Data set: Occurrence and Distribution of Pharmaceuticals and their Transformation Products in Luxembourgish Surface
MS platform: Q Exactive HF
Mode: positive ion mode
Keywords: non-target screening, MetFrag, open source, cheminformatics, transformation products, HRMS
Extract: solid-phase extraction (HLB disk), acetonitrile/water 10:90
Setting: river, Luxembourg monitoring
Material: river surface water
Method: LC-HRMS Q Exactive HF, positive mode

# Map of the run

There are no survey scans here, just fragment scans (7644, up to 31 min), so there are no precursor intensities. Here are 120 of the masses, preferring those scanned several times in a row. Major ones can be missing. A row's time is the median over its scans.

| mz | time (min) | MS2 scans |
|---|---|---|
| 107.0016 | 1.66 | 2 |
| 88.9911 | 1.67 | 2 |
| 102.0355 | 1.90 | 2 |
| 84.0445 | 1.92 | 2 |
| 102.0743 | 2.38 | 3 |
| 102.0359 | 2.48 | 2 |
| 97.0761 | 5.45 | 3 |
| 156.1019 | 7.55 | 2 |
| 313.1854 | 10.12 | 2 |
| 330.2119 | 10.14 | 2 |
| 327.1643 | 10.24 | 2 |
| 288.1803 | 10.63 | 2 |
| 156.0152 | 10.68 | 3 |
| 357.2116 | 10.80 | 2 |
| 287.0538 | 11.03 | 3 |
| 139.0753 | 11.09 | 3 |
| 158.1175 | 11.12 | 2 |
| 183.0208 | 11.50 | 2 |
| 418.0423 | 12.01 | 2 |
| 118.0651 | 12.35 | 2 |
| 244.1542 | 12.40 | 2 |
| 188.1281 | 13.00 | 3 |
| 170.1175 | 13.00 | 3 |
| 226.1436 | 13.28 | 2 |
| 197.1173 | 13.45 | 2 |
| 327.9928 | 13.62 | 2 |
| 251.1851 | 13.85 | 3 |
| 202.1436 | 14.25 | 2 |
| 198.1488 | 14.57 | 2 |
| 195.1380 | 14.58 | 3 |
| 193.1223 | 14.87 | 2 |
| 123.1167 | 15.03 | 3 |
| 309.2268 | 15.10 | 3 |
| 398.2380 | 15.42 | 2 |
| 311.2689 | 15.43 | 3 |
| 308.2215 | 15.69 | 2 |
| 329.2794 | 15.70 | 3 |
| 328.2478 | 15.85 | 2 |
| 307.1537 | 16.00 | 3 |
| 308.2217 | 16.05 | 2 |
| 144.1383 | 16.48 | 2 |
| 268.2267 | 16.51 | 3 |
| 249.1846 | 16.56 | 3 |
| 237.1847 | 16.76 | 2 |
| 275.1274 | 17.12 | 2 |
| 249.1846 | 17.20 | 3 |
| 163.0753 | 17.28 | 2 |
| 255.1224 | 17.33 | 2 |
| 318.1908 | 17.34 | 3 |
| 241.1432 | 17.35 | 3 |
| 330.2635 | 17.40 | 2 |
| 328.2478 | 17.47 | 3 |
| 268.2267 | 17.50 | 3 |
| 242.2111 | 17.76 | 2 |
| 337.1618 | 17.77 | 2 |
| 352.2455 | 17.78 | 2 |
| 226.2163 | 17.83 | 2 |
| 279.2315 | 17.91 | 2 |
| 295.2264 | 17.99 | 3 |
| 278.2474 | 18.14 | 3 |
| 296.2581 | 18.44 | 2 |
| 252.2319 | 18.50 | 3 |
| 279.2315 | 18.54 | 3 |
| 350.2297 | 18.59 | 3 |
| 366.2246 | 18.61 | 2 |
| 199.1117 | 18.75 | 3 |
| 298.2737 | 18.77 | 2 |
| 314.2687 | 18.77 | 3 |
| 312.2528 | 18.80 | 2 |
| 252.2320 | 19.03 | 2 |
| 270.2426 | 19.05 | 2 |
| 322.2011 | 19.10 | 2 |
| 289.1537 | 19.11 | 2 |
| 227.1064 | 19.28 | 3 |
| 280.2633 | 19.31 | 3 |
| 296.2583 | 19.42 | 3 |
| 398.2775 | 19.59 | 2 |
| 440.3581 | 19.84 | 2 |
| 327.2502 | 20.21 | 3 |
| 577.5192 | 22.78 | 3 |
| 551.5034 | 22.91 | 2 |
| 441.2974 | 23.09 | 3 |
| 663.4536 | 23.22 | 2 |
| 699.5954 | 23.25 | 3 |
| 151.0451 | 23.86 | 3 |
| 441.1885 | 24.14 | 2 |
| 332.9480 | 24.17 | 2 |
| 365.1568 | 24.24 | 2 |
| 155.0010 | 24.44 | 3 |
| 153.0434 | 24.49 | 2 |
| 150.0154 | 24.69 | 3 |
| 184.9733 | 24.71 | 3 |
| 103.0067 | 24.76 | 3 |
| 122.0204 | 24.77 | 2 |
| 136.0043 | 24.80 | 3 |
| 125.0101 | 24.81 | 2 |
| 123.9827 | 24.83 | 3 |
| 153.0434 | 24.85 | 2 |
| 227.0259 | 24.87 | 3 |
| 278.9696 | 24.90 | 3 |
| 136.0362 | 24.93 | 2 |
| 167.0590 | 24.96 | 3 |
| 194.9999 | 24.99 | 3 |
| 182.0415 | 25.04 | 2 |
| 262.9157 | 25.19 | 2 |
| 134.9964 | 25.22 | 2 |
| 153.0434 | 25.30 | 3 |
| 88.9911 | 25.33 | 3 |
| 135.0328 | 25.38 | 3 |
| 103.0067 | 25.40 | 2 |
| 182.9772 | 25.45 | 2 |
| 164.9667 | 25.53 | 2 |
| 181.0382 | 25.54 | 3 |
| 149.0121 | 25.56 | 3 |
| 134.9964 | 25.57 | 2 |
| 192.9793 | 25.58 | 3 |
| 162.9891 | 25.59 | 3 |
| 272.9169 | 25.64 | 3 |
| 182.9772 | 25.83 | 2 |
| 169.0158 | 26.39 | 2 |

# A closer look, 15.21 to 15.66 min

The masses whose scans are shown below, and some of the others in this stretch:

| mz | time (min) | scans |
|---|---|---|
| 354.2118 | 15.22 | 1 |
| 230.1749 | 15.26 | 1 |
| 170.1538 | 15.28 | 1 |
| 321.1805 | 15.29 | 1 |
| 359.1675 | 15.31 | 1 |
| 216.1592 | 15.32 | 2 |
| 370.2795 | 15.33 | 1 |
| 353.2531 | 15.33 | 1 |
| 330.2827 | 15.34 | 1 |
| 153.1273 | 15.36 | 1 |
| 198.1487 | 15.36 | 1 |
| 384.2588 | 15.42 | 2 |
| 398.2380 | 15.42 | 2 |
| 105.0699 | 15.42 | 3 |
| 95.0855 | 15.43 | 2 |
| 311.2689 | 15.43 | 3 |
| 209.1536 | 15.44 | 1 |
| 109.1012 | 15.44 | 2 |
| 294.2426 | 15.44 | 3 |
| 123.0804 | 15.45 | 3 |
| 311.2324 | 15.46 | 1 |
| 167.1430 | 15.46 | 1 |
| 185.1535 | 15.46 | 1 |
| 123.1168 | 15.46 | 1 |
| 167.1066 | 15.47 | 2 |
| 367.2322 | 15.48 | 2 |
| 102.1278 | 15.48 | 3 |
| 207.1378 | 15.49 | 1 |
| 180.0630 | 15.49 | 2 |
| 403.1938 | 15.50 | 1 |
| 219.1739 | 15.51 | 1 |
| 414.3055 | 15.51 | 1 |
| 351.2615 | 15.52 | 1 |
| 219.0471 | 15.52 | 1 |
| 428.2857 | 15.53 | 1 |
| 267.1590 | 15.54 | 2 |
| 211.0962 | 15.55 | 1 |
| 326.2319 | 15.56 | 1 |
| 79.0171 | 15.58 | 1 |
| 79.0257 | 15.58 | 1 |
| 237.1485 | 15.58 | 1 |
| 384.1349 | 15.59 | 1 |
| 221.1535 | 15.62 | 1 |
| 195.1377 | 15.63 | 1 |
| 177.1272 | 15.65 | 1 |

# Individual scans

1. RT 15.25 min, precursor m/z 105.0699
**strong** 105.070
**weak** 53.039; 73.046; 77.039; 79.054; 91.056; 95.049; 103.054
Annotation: The ion is C8H9+.

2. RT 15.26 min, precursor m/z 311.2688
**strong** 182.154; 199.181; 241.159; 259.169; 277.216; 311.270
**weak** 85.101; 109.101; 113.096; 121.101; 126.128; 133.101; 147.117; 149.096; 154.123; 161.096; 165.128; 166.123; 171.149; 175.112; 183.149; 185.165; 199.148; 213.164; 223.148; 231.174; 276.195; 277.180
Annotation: Ion formula probably C18H35N2O2+.
Peak formulas, by exact mass:
85.101: C6H13+
109.101: C8H13+
113.096: C7H13O+
121.101: C9H13+
126.128: C8H16N+
133.101: C10H13+
147.117: C11H15+
149.096: C10H13O+
154.123: C9H16NO+
161.096: C11H13O+
165.128: C11H17O+
166.123: C10H16NO+
171.149: C9H19N2O+
182.154: C11H20NO+
183.149: C10H19N2O+
185.165: C10H21N2O+
199.181: C11H23N2O+
311.270: C18H35N2O2+ (precursor)
Ranked candidates for C18H34N2O2 [M+H]+:
1-(4-heptanoylpiperazin-1-yl)heptan-1-one, CCCCCCC(=O)N1CCN(C(=O)CCCCCC)CC1 0.20
Jietacin A, C=C[N+]([O-])=NCCCCCCCC(=O)CCCCCC(C)C 0.04
none of these 0.76

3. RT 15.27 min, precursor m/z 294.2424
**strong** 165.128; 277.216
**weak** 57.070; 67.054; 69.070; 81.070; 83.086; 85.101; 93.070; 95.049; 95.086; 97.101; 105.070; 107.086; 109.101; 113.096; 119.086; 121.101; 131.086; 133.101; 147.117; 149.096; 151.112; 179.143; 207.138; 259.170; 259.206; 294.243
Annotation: The ion is C18H32NO2+.
Peak formulas, by exact mass:
57.070: C4H9+
67.054: C5H7+
81.070: C6H9+
83.086: C6H11+
85.101: C6H13+
93.070: C7H9+
95.049: C6H7O+
95.086: C7H11+
107.086: C8H11+
109.101: C8H13+
113.096: C7H13O+
121.101: C9H13+
133.101: C10H13+
147.117: C11H15+
151.112: C10H15O+
165.128: C11H17O+
179.143: C12H19O+
207.138: C13H19O2+
259.206: C18H27O+
277.216: C18H29O2+
294.243: C18H32NO2+ (precursor)

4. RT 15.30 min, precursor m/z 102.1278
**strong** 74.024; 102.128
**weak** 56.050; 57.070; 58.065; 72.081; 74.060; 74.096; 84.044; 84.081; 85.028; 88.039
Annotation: Likely formula C6H15N ([M+H]+, ion C6H16N+).

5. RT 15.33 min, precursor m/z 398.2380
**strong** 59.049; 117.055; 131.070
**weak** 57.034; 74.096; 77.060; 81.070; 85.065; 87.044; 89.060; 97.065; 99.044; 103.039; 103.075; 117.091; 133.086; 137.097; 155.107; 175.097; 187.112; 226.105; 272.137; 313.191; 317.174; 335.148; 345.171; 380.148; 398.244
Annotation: Likely formula C17H32O9 ([M+NH4]+, ion C17H36NO9+). Class: Carboxylic acids and derivatives.
Peak formulas, by exact mass:
59.049: C3H7O+
87.044: C4H7O2+
89.060: C4H9O2+
103.039: C4H7O3+
103.075: C5H11O2+
117.055: C5H9O3+
117.091: C6H13O2+
131.070: C6H11O3+
133.086: C6H13O3+
175.097: C8H15O4+
398.244: C17H36NO9+ (precursor)

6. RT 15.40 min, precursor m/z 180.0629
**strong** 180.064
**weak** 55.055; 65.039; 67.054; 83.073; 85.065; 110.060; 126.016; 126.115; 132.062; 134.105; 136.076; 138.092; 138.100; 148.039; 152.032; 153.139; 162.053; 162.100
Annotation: Ion formula probably C7H9F3NO+.
Peak formulas, by exact mass:
55.055: C4H7+
65.039: C5H5+
67.054: C5H7+
85.065: C5H9O+
110.060: C6H8NO+
126.016: C3H3F3NO+
132.062: C6H8F2N+
152.032: C5H5F3NO+
162.053: C7H7F3N+
180.064: C7H9F3NO+ (precursor)
Ranked candidates for C7H8F3NO [M+H]+:
O=C(N1C=CCCC1)C(F)(F)F (in silico) 0.13
none of these 0.87

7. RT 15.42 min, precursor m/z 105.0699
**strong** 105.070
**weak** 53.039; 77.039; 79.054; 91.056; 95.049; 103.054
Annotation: The ion is C8H9+.

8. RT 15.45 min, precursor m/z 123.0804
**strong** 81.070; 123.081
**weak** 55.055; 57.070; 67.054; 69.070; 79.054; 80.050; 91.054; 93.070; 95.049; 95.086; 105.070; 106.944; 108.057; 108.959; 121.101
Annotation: The ion is C8H11O+. Class: Phenols.
Peak formulas, by exact mass:
57.070: C4H9+
67.054: C5H7+
79.054: C6H7+
81.070: C6H9+
95.049: C6H7O+
95.086: C7H11+
105.070: C8H9+
123.081: C8H11O+ (precursor)

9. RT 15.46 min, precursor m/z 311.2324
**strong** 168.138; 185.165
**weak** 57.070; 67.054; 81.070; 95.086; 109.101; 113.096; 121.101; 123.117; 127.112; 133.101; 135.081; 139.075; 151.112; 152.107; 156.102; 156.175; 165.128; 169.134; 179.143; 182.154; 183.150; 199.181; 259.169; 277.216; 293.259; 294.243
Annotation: Low-mass fragments fit 156.175 C10H22N+, 133.101 C10H13+, 127.112 C8H15O+, 109.101 C8H13+, 57.070 C4H9+. Candidate ion formulas, none certain: C17H31N2O3+ 0.35.

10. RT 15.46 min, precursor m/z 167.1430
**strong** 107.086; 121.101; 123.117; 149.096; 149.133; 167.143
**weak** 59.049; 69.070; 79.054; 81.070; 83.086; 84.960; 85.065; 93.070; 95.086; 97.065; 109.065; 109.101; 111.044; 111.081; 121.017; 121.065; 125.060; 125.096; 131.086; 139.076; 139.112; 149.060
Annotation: The ion is C11H19O+.
Peak formulas, by exact mass:
59.049: C3H7O+
69.070: C5H9+
79.054: C6H7+
81.070: C6H9+
83.086: C6H11+
85.065: C5H9O+
93.070: C7H9+
95.086: C7H11+
97.065: C6H9O+
107.086: C8H11+
109.065: C7H9O+
109.101: C8H13+
111.081: C7H11O+
121.101: C9H13+
123.117: C9H15+
125.096: C8H13O+
139.112: C9H15O+
149.133: C11H17+
167.143: C11H19O+ (precursor)
Ranked candidates for C11H18O [M+H]+:
2,6,6-Trimethyl-1-cyclohexene-1-acetaldehyde, CC1=C(CC=O)C(C)(C)CCC1 0.24
none of these 0.76

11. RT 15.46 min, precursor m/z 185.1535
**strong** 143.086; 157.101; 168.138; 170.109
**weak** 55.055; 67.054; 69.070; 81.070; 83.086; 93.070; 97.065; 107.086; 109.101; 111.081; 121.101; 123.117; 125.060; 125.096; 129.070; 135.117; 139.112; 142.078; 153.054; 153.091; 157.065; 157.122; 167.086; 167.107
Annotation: Likely formula C11H20O2 ([M+H]+, ion C11H21O2+).

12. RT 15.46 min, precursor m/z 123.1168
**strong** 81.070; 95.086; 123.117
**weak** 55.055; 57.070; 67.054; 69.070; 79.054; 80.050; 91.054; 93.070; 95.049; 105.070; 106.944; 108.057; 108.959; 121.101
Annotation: The ion is C9H15+.
Peak formulas, by exact mass:
57.070: C4H9+
67.054: C5H7+
79.054: C6H7+
81.070: C6H9+
95.086: C7H11+
123.117: C9H15+ (precursor)

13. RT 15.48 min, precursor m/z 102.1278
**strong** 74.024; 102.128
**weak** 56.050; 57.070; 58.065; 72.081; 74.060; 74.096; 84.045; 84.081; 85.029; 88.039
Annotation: Likely formula C6H15N ([M+H]+, ion C6H16N+).

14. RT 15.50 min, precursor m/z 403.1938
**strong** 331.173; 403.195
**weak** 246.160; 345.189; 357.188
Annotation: Comes out with scan 5, and the two masses fit one molecule, C17H32O9, as [M+NH4]+ there and [M+Na]+ here. The ion is then C17H32NaO9+.
Peak formulas, by exact mass:
331.173: C14H28NaO7+
345.189: C15H30NaO7+
403.195: C17H32NaO9+ (precursor)

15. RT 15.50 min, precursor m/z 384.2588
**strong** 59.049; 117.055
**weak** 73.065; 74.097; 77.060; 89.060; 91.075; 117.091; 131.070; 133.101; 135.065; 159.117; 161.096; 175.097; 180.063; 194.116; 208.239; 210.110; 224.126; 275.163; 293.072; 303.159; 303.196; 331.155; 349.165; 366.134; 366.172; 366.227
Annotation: Likely formula C17H34O8 ([M+NH4]+, ion C17H38NO8+).
Peak formulas, by exact mass:
59.049: C3H7O+
117.055: C5H9O3+
Ranked candidates for C17H34O8 [M+NH4]+:
CC(CO)OCC(C)OCC(C)OCC(C)OCC(C)OCC(=O)O (in silico) 0.09
CC(O)COC(C)COC(C)COC(C)COC(C)COC(=O)CO (in silico) 0.06
none of these 0.85

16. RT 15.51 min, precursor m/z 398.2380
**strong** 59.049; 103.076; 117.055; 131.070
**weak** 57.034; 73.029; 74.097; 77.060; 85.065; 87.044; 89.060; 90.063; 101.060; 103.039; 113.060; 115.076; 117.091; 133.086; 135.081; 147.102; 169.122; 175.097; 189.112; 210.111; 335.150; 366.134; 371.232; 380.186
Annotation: Likely formula C17H32O9 ([M+NH4]+, ion C17H36NO9+). Class: Carboxylic acids and derivatives.
Peak formulas, by exact mass:
59.049: C3H7O+
87.044: C4H7O2+
89.060: C4H9O2+
103.076: C5H11O2+
117.055: C5H9O3+
117.091: C6H13O2+
131.070: C6H11O3+

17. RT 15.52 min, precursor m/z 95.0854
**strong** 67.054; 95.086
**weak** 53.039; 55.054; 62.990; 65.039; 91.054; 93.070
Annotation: The ion is C7H11+.
Peak formulas, by exact mass:
55.054: C4H7+
65.039: C5H5+
67.054: C5H7+
95.086: C7H11+ (precursor)

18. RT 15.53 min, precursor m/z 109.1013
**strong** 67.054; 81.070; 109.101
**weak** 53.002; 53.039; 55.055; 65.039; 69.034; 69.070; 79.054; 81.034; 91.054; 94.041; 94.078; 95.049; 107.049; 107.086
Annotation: The ion is C8H13+.
Peak formulas, by exact mass:
55.055: C4H7+
67.054: C5H7+
69.070: C5H9+
79.054: C6H7+
81.070: C6H9+
109.101: C8H13+ (precursor)

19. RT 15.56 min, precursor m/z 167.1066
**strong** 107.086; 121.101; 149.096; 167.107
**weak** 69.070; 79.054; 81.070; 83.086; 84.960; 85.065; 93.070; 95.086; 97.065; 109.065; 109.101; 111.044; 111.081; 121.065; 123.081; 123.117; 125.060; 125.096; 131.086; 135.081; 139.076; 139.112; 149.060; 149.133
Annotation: Likely formula C10H14O2 ([M+H]+, ion C10H15O2+).
Peak formulas, by exact mass:
69.070: C5H9+
79.054: C6H7+
81.070: C6H9+
83.086: C6H11+
85.065: C5H9O+
93.070: C7H9+
95.086: C7H11+
97.065: C6H9O+
107.086: C8H11+
109.065: C7H9O+
109.101: C8H13+
111.044: C6H7O2+
111.081: C7H11O+
121.065: C8H9O+
121.101: C9H13+
123.081: C8H11O+
123.117: C9H15+
125.060: C7H9O2+
125.096: C8H13O+
131.086: C10H11+
135.081: C9H11O+
139.076: C8H11O2+
139.112: C9H15O+
149.096: C10H13O+
167.107: C10H15O2+ (precursor)

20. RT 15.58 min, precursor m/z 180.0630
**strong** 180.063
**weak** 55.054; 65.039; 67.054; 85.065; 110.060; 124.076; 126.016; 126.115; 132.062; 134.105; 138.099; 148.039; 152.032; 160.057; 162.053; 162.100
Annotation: Ion formula probably C7H9F3NO+.
Peak formulas, by exact mass:
55.054: C4H7+
65.039: C5H5+
67.054: C5H7+
85.065: C5H9O+
110.060: C6H8NO+
126.016: C3H3F3NO+
132.062: C6H8F2N+
152.032: C5H5F3NO+
160.057: C7H8F2NO+
162.053: C7H7F3N+
180.063: C7H9F3NO+ (precursor)
Ranked candidates for C7H8F3NO [M+H]+:
O=C(N1C=CCCC1)C(F)(F)F (in silico) 0.13
none of these 0.87

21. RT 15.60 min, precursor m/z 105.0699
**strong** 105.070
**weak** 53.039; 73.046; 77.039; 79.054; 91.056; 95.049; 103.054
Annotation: The ion is C8H9+.

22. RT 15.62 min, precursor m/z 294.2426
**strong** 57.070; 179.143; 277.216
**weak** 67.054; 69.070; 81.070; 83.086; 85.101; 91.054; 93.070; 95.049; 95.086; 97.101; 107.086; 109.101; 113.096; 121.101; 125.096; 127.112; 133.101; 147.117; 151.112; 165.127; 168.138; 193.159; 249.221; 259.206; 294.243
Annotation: The ion is C18H32NO2+.
Peak formulas, by exact mass:
57.070: C4H9+
67.054: C5H7+
69.070: C5H9+
81.070: C6H9+
83.086: C6H11+
85.101: C6H13+
93.070: C7H9+
95.049: C6H7O+
95.086: C7H11+
107.086: C8H11+
109.101: C8H13+
113.096: C7H13O+
127.112: C8H15O+
133.101: C10H13+
147.117: C11H15+
151.112: C10H15O+
165.127: C11H17O+
179.143: C12H19O+
193.159: C13H21O+
249.221: C17H29O+
259.206: C18H27O+
277.216: C18H29O2+
294.243: C18H32NO2+ (precursor)

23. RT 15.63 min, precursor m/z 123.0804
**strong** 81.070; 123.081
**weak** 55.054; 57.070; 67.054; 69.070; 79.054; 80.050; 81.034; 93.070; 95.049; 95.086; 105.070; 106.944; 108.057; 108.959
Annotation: The ion is C8H11O+. Class: Phenols.
Peak formulas, by exact mass:
55.054: C4H7+
57.070: C4H9+
67.054: C5H7+
79.054: C6H7+
81.070: C6H9+
93.070: C7H9+
95.049: C6H7O+
95.086: C7H11+
105.070: C8H9+
123.081: C8H11O+ (precursor)

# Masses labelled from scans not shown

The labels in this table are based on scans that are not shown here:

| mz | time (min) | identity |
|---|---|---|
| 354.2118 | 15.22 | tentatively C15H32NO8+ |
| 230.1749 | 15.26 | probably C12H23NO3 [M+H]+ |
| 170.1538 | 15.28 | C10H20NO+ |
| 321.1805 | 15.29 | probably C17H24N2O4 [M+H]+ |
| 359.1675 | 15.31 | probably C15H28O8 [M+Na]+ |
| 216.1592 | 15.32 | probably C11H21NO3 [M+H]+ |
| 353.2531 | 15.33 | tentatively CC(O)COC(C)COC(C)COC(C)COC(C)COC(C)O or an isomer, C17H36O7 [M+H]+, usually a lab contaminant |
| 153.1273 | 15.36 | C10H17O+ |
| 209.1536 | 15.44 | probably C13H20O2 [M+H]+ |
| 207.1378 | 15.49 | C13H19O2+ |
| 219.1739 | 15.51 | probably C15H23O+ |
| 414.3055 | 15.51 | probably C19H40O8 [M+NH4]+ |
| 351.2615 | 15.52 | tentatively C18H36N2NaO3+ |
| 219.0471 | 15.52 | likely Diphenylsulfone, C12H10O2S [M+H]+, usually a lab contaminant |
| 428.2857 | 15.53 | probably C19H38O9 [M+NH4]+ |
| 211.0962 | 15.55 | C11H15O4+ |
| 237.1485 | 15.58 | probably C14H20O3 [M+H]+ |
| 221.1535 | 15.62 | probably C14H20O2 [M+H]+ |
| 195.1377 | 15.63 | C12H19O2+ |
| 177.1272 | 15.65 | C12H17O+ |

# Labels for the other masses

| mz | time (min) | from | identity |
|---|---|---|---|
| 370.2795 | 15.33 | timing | probably [M+NH4]+ of the molecule that gives 353.2531 (tentatively CC(O)COC(C)COC(C)COC(C)COC(C)COC(C)O or an isomer), usually a lab contaminant |
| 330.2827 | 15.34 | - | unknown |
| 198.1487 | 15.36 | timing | probably [M+H-H2O]+ of the molecule that gives 216.1592 (C11H21NO3) |
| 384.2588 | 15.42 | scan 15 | probably C17H34O8 [M+NH4]+ |
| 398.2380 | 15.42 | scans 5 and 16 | probably C17H32O9 [M+NH4]+ |
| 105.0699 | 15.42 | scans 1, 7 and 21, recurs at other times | probably C8H9+ (perhaps background, or a peak's tail) |
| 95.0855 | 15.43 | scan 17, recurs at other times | C7H11+ (perhaps background, or a peak's tail) |
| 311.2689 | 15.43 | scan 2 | tentatively C18H35N2O2+ |
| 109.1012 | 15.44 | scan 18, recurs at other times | C8H13+ (perhaps background, or a peak's tail) |
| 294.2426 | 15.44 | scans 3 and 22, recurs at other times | C18H32NO2+ (perhaps background, or a peak's tail) |
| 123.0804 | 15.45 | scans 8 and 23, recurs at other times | C8H11O+ (perhaps background, or a peak's tail) |
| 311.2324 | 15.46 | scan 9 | unknown |
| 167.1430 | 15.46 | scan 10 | C11H19O+ |
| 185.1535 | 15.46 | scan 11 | probably C11H20O2 [M+H]+ |
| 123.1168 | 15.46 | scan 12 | C9H15+ |
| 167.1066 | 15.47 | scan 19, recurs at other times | probably C10H14O2 [M+H]+ (perhaps background, or a peak's tail) |
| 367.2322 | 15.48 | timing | probably [M+H]+ of the molecule that gives 384.2588 (C17H34O8) |
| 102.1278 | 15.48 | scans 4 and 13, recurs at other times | probably C6H15N [M+H]+ (perhaps background, or a peak's tail) |
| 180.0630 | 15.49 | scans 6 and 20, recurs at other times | tentatively C7H9F3NO+ (perhaps background, or a peak's tail) |
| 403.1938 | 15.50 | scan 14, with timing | probably [M+Na]+ of the molecule that gives 398.2380 (C17H32O9) |
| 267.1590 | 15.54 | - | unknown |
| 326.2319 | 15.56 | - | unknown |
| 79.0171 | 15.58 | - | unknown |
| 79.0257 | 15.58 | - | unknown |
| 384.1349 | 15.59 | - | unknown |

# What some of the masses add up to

- At 15.32 min, 2 masses probably come from one molecule, C11H21NO3: 216.1592 [M+H]+ and 198.1487 [M+H-H2O]+.
- At 15.33 min, 2 masses probably come from one molecule, tentatively CC(O)COC(C)COC(C)COC(C)COC(C)COC(C)O or an isomer (C17H36O7), usually a lab contaminant: 353.2531 [M+H]+ and 370.2795 [M+NH4]+.
- At 15.42 min, 2 masses probably come from one molecule, C17H34O8: 384.2588 [M+NH4]+ and 367.2322 [M+H]+.
- At 15.42 min, 2 masses probably come from one molecule, C17H32O9: 398.2380 [M+NH4]+ and 403.1938 [M+Na]+.